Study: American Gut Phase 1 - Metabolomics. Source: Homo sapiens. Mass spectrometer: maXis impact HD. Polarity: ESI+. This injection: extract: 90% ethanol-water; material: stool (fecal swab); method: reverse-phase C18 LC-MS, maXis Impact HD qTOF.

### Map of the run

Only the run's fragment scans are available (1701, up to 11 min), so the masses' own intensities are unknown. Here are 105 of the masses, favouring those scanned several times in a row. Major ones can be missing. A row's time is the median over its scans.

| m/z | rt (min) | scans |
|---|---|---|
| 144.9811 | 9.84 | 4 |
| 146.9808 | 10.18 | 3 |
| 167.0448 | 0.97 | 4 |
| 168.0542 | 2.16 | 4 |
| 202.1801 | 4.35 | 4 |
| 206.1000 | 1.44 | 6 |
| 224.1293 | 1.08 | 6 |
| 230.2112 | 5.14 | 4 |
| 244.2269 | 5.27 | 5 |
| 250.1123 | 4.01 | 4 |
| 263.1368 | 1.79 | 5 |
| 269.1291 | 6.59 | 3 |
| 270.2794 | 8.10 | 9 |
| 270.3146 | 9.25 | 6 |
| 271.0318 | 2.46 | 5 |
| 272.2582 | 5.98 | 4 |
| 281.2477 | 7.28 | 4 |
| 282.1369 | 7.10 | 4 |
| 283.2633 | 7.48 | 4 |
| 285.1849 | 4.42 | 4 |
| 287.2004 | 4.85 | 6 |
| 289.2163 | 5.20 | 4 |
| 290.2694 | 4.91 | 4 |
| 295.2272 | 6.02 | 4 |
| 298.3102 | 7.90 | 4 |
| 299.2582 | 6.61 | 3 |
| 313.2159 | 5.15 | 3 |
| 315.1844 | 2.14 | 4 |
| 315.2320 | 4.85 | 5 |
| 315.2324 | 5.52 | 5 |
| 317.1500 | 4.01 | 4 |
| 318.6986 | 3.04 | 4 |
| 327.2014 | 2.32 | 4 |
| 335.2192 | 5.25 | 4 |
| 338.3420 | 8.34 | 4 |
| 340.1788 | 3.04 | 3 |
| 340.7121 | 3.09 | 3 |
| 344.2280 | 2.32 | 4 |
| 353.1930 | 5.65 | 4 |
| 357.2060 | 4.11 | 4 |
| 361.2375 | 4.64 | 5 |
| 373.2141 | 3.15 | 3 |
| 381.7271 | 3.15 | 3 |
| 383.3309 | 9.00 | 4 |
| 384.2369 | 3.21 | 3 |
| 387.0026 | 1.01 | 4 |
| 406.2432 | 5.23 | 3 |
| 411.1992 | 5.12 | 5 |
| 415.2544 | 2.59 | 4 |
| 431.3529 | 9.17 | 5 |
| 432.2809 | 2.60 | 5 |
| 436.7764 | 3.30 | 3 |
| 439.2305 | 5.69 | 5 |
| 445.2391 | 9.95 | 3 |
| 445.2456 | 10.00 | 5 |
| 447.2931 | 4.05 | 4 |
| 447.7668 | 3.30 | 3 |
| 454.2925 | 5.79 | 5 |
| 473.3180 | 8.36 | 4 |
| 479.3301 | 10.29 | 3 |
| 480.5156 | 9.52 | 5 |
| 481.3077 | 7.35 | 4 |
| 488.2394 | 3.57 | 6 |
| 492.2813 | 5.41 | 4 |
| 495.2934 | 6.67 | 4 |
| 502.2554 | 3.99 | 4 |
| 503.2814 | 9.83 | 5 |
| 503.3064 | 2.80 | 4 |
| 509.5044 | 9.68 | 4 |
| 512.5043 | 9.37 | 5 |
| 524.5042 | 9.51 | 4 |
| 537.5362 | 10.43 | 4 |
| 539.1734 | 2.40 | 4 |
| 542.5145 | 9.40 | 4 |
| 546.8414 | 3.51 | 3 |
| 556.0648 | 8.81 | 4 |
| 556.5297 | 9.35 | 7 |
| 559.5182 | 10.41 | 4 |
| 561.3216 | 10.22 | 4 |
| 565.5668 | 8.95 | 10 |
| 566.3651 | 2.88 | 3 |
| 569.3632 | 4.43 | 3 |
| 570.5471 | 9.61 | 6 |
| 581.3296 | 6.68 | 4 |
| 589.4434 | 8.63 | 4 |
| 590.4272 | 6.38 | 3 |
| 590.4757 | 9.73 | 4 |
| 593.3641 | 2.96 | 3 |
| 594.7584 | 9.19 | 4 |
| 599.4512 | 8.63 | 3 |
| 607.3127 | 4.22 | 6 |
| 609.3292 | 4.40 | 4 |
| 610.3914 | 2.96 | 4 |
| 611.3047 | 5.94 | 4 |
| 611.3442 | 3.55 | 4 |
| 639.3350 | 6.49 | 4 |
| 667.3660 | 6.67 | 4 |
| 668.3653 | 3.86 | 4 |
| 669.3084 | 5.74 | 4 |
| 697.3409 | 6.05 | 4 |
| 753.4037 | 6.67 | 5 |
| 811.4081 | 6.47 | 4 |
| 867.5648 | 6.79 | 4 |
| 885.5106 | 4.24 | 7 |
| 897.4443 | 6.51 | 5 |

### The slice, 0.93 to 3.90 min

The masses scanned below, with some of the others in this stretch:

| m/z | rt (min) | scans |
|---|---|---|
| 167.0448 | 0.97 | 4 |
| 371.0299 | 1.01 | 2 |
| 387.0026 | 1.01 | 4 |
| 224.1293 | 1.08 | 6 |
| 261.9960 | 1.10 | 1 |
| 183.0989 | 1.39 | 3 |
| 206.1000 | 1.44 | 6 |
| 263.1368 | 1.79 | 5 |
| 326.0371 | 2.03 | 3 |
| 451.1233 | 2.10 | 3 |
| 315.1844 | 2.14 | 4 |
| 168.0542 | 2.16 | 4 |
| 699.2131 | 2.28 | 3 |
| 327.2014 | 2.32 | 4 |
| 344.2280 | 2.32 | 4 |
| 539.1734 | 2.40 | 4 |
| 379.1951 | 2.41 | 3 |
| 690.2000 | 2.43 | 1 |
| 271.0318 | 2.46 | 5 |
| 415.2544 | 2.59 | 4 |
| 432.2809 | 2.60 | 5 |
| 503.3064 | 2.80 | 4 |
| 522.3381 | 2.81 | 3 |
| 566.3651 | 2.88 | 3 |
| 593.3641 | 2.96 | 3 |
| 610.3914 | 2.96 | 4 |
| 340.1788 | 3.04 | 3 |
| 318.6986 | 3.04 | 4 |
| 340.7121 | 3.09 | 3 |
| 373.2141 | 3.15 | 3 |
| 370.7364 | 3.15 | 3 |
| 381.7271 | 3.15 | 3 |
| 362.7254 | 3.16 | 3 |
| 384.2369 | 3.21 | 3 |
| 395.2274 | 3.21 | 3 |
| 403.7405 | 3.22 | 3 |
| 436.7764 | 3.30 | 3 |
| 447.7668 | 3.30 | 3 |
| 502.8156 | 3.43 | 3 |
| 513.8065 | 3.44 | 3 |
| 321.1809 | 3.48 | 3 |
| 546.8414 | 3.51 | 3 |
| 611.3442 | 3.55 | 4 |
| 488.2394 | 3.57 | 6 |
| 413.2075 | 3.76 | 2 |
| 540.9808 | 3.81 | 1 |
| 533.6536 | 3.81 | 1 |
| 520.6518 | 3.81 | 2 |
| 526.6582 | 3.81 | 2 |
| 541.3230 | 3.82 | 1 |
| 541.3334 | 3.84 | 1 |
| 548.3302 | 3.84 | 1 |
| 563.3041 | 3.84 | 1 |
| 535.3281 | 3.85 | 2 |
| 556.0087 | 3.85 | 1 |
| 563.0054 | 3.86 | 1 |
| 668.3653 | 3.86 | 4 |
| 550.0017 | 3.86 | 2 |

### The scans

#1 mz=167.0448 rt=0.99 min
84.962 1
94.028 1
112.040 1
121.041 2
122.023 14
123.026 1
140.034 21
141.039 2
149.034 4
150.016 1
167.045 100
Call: The ion is C7H7N2O3+. (p = 1.00).
Peak formulas, by exact mass:
94.028: C5H4NO+ (C2H3NO2 lost)
122.023: C6H4NO2+ (CH3NO lost)
140.034: C6H6NO3+ (HCN lost)
149.034: C7H5N2O2+ (H2O lost)
167.045: precursor

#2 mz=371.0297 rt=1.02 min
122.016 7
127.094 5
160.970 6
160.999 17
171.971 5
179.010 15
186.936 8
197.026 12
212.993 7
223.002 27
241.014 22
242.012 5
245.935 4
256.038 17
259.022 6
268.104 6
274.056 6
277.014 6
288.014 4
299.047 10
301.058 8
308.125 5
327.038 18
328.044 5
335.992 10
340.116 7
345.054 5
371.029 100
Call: Losses from the precursor: H2O + NH3 to 335.992, CO2 to 327.038.

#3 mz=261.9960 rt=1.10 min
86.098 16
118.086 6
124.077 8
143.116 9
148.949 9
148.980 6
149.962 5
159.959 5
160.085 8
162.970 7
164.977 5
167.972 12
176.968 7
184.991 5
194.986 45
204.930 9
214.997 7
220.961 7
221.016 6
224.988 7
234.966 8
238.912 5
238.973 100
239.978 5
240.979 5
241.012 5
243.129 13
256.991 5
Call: Likely inorganic or metal-containing ion. (p = 0.65)

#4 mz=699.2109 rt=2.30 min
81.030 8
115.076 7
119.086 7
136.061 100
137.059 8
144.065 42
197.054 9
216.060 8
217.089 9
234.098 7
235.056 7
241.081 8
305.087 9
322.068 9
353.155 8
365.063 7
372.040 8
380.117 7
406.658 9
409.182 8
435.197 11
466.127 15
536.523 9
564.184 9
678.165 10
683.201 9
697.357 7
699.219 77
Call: Fragments with one fitting formula: 144.065 C6H10NO3+, 119.086 C9H11+, 115.076 C6H11O2+.

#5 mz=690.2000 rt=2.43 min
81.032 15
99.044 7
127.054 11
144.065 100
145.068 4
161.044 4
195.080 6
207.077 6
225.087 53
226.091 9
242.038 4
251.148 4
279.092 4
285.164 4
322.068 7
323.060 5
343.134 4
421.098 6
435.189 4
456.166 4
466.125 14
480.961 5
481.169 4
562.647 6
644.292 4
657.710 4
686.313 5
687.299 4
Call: Fragments with one fitting formula: 144.065 C6H10NO3+, 127.054 C10H7+, 99.044 C5H7O2+.

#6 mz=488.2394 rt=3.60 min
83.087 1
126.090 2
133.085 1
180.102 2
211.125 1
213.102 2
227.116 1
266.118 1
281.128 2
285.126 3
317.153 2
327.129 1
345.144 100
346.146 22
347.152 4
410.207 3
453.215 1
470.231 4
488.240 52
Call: The ion is C25H34N3O7+. (p = 0.96).
Peak formulas, by exact mass:
345.144: C18H21N2O5+
488.240: precursor

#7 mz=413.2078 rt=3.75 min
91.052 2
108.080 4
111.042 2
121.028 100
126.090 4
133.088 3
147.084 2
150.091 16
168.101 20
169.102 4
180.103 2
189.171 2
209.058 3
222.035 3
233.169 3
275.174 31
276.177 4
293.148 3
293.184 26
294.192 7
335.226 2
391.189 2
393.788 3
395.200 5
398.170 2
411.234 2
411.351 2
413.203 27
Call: The ion is C23H29N2O5+. (p = 0.97).
Peak formulas, by exact mass:
108.080: C7H10N+
121.028: C7H5O2+
150.091: C9H12NO+
168.101: C9H14NO2+
275.174: C16H23N2O2+
293.184: C16H25N2O3+
413.203: precursor

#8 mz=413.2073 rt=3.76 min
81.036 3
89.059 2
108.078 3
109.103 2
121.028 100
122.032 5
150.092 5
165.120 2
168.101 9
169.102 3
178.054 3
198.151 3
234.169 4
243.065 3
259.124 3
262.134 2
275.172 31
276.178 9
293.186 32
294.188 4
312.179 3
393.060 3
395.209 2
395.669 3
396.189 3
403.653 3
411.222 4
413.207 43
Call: Likely formula C23H28N2O5 ([M+H]+, ion C23H29N2O5+). (p = 0.83).
Peak formulas, by exact mass:
121.028: C7H5O2+
168.101: C9H14NO2+
293.186: C16H25N2O3+
413.207: precursor

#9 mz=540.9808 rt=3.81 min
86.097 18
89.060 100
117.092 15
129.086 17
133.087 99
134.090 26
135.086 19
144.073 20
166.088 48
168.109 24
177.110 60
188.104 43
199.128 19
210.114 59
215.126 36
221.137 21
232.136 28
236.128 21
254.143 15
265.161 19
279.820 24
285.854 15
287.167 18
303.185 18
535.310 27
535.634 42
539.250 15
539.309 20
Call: Fragments with one fitting formula: 89.060 C4H9O2+, 86.097 C5H12N+. Possible markers: 89.060 (polyethylene glycol unit), 86.097 (leucine or isoleucine immonium).

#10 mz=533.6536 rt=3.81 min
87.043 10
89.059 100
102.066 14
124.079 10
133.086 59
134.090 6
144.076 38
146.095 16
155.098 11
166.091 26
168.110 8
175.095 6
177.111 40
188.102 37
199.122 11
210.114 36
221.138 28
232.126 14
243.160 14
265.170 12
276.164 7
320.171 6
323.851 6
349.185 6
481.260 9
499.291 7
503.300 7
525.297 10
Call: Fragments with one fitting formula: 133.086 C6H13O3+, 89.059 C4H9O2+. Possible markers: 133.086 (polyethylene glycol unit), 89.059 (polyethylene glycol unit).

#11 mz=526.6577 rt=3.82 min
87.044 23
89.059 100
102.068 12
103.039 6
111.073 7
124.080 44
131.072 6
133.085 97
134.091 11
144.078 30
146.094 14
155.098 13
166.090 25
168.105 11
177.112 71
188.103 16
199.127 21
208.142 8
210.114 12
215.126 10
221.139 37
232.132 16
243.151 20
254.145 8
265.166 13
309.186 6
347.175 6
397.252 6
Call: Fragments with one fitting formula: 103.039 C4H7O3+, 89.059 C4H9O2+, 87.044 C4H7O2+. Possible markers: 89.059 (polyethylene glycol unit).

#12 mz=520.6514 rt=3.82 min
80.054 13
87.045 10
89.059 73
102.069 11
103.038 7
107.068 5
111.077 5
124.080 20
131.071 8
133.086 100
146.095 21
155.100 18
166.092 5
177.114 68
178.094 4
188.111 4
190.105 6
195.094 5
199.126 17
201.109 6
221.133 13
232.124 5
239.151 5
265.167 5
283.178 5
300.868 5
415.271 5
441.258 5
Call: Fragments with one fitting formula: 133.086 C6H13O3+, 131.071 C6H11O3+, 103.038 C4H7O3+, 89.059 C4H9O2+, 87.045 C4H7O2+. Possible markers: 133.086 (polyethylene glycol unit), 89.059 (polyethylene glycol unit).

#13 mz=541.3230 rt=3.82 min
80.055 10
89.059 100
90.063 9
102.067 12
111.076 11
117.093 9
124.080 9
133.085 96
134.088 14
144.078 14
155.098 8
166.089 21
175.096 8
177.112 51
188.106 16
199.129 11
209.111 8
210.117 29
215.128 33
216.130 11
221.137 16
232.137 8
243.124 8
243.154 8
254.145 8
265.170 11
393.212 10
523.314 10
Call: Likely formula C25H48O12 ([M+H]+, ion C25H49O12+). This scan alone may not settle the call. (p = 0.88).
Possible structures for C25H48O12 [M+H]+ (probability):
O=C(O)CCCCCCCC(=O)OCCOCCOCCOCCOCCOCCOCCOCCO (in silico) 15%
something else 85%
Peak formulas, by exact mass:
89.059: C4H9O2+
133.085: C6H13O3+
175.096: C8H15O4+
177.112: C8H17O4+
215.128: C11H19O4+
221.137: C10H21O5+
393.212: C18H33O9+

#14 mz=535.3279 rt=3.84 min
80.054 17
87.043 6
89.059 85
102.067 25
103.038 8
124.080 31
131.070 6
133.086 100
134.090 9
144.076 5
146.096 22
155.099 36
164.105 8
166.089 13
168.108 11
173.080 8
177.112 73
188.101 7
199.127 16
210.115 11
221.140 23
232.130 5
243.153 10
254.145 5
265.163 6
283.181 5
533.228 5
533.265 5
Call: Ion formula probably C30H47O8+. This scan alone may not settle the call. (p = 0.75).
Peak formulas, by exact mass:
87.043: C4H7O2+
103.038: C4H7O3+
131.070: C6H11O3+
173.080: C8H13O4+
265.163: C12H25O6+

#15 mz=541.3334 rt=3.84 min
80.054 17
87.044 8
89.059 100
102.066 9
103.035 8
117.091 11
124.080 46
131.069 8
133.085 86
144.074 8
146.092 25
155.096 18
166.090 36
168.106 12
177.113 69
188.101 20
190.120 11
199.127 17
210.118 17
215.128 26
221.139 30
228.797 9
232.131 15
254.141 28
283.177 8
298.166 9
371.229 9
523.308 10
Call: Ion formula probably C27H50NaO9+. This spectrum alone may not be enough to confirm it.

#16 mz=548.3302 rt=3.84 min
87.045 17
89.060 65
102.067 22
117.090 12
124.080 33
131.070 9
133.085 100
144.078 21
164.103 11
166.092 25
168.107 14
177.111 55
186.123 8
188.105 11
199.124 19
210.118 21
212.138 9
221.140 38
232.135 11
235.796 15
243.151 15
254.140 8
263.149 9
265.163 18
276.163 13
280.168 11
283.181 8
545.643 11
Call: Fragments with one fitting formula: 89.060 C4H9O2+, 87.045 C4H7O2+. Possible markers: 89.060 (polyethylene glycol unit).

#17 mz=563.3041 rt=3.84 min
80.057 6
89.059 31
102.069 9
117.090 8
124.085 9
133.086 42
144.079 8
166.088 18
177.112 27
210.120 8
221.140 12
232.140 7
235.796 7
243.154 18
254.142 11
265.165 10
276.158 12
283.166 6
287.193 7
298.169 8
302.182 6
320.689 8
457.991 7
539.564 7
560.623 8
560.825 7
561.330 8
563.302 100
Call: Elutes with scan 13, and together they fit one molecule, C25H48O12, as [M+H]+ there and [M+Na]+ here. The ion is then C25H48NaO12+.

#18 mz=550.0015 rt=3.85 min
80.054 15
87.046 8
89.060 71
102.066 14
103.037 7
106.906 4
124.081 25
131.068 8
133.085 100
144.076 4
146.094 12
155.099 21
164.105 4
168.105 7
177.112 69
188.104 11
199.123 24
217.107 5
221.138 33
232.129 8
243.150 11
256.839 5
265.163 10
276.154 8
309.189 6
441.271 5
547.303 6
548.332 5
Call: Fragments with one fitting formula: 102.066 C3H8N3O+, 89.060 C4H9O2+. Possible markers: 89.060 (polyethylene glycol unit).

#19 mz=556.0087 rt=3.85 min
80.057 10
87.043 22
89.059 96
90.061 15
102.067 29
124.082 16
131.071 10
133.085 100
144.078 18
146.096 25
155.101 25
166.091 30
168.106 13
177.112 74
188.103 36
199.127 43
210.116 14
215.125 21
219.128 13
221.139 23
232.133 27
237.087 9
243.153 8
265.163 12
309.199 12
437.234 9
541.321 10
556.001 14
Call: Fragments with one fitting formula: 146.096 C10H12N+, 131.071 C6H11O3+, 89.059 C4H9O2+, 87.043 C4H7O2+. Possible markers: 89.059 (polyethylene glycol unit).

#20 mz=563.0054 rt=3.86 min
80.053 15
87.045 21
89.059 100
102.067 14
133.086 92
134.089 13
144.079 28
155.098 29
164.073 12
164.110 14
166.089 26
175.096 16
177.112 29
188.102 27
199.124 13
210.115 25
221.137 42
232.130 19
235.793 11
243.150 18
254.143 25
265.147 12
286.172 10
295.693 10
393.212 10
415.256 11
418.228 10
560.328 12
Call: Fragments with one fitting formula: 89.059 C4H9O2+, 87.045 C4H7O2+. Possible markers: 89.059 (polyethylene glycol unit).

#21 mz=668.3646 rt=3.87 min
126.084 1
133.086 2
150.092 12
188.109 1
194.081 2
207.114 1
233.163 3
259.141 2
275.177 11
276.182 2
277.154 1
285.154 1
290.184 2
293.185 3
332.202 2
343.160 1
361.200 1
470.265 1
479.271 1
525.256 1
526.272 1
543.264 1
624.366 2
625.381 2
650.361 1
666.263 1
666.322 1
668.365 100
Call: Ion formula probably C35H50N5O8+. This ion alone may not settle the call. (p = 0.77).
Peak formulas, by exact mass:
150.092: C9H12NO+
194.081: C10H12NO3+
277.154: C15H21N2O3+
290.184: C16H24N3O2+
293.185: C16H25N2O3+
332.202: C23H26NO+
343.160: C14H23N4O6+
470.265: C26H36N3O5+
479.271: C32H35N2O2+
525.256: C29H37N2O7+
526.272: C32H36N3O4+
668.365: precursor

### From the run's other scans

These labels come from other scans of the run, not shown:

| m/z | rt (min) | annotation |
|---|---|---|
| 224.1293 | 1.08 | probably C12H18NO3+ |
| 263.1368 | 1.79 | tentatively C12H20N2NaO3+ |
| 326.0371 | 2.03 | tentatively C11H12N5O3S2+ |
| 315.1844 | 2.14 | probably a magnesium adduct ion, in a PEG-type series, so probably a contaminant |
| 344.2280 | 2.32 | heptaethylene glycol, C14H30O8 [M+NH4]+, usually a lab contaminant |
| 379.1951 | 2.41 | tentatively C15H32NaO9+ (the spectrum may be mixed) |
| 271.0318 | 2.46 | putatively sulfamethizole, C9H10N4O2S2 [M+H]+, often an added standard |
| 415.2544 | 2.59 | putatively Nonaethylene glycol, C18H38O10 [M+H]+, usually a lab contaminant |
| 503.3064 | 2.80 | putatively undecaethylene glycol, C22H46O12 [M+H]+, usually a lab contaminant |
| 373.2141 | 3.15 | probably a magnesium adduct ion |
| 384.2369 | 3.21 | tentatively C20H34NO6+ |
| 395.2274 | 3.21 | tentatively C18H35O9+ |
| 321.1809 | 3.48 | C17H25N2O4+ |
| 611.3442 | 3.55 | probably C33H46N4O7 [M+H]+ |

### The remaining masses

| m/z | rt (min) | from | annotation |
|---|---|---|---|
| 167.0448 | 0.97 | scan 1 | C7H7N2O3+ |
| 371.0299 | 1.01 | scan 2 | unlabelled |
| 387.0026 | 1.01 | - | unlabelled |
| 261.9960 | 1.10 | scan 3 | probably an inorganic or metal-containing ion |
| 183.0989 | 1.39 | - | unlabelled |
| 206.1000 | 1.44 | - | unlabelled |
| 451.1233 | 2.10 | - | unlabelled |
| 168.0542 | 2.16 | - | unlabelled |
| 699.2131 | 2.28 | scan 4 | unlabelled |
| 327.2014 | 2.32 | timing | probably [M+H]+ of the molecule that gives 344.2280 (heptaethylene glycol), usually a lab contaminant |
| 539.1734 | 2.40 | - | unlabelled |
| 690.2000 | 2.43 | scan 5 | unlabelled |
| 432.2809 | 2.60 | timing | probably [M+NH4]+ of the molecule that gives 415.2544 (putatively Nonaethylene glycol), usually a lab contaminant |
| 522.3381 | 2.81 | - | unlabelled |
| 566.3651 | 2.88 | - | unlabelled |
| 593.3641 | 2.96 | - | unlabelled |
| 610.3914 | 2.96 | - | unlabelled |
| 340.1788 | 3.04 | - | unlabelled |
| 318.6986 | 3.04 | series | likely an ethoxylated polymer, in a series 44.026 Da apart in neutral mass |
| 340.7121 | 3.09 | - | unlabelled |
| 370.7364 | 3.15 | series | likely an ethoxylated polymer, in a series 44.026 Da apart in neutral mass |
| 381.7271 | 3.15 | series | likely an ethoxylated polymer, in a series 44.026 Da apart in neutral mass |
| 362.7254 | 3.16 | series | likely an ethoxylated polymer, in a series 44.026 Da apart in neutral mass |
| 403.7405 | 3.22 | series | likely an ethoxylated polymer, in a series 44.026 Da apart in neutral mass |
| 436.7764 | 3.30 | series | likely an ethoxylated polymer, in a series 44.026 Da apart in neutral mass |
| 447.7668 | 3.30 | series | likely an ethoxylated polymer, in a series 44.026 Da apart in neutral mass |
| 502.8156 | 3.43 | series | likely an ethoxylated polymer, in a series 44.026 Da apart in neutral mass |
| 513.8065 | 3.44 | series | likely an ethoxylated polymer, in a series 44.026 Da apart in neutral mass |
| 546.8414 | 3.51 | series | likely an ethoxylated polymer, in a series 44.026 Da apart in neutral mass |
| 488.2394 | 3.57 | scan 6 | C25H34N3O7+ |
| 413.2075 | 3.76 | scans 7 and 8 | probably C23H28N2O5 [M+H]+ |
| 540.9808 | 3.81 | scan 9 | unlabelled |
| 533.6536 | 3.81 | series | likely an ethoxylated polymer, in a series 44.026 Da apart in neutral mass |
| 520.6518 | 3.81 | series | likely an ethoxylated polymer, in a series 44.026 Da apart in neutral mass |
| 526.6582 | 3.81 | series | likely an ethoxylated polymer, in a series 44.026 Da apart in neutral mass |
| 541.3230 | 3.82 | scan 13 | probably C25H48O12 [M+H]+ |
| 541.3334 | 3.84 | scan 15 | tentatively C27H50NaO9+, in a PEG-type series, so probably a contaminant |
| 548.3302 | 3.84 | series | likely an ethoxylated polymer, in a series 44.026 Da apart in neutral mass |
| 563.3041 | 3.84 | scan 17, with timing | probably [M+Na]+ of the molecule that gives 541.3230 (C25H48O12) |
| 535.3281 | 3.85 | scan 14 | tentatively C30H47O8+, in a PEG-type series, so probably a contaminant |
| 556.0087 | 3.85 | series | likely an ethoxylated polymer, in a series 44.026 Da apart in neutral mass |
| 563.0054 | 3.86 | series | likely an ethoxylated polymer, in a series 44.026 Da apart in neutral mass |
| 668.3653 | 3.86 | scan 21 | tentatively C35H50N5O8+ |
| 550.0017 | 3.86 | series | likely an ethoxylated polymer, in a series 44.026 Da apart in neutral mass |

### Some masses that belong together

- At 2.32 min, 2 masses probably come from one molecule, heptaethylene glycol (C14H30O8), usually a lab contaminant: 344.2280 [M+NH4]+ and 327.2014 [M+H]+.
- At 2.59 min, 2 masses probably come from one molecule, putatively Nonaethylene glycol (C18H38O10), usually a lab contaminant: 415.2544 [M+H]+ and 432.2809 [M+NH4]+.
- At 3.82 min, 2 masses probably come from one molecule, C25H48O12: 541.3230 [M+H]+ and 563.3041 [M+Na]+.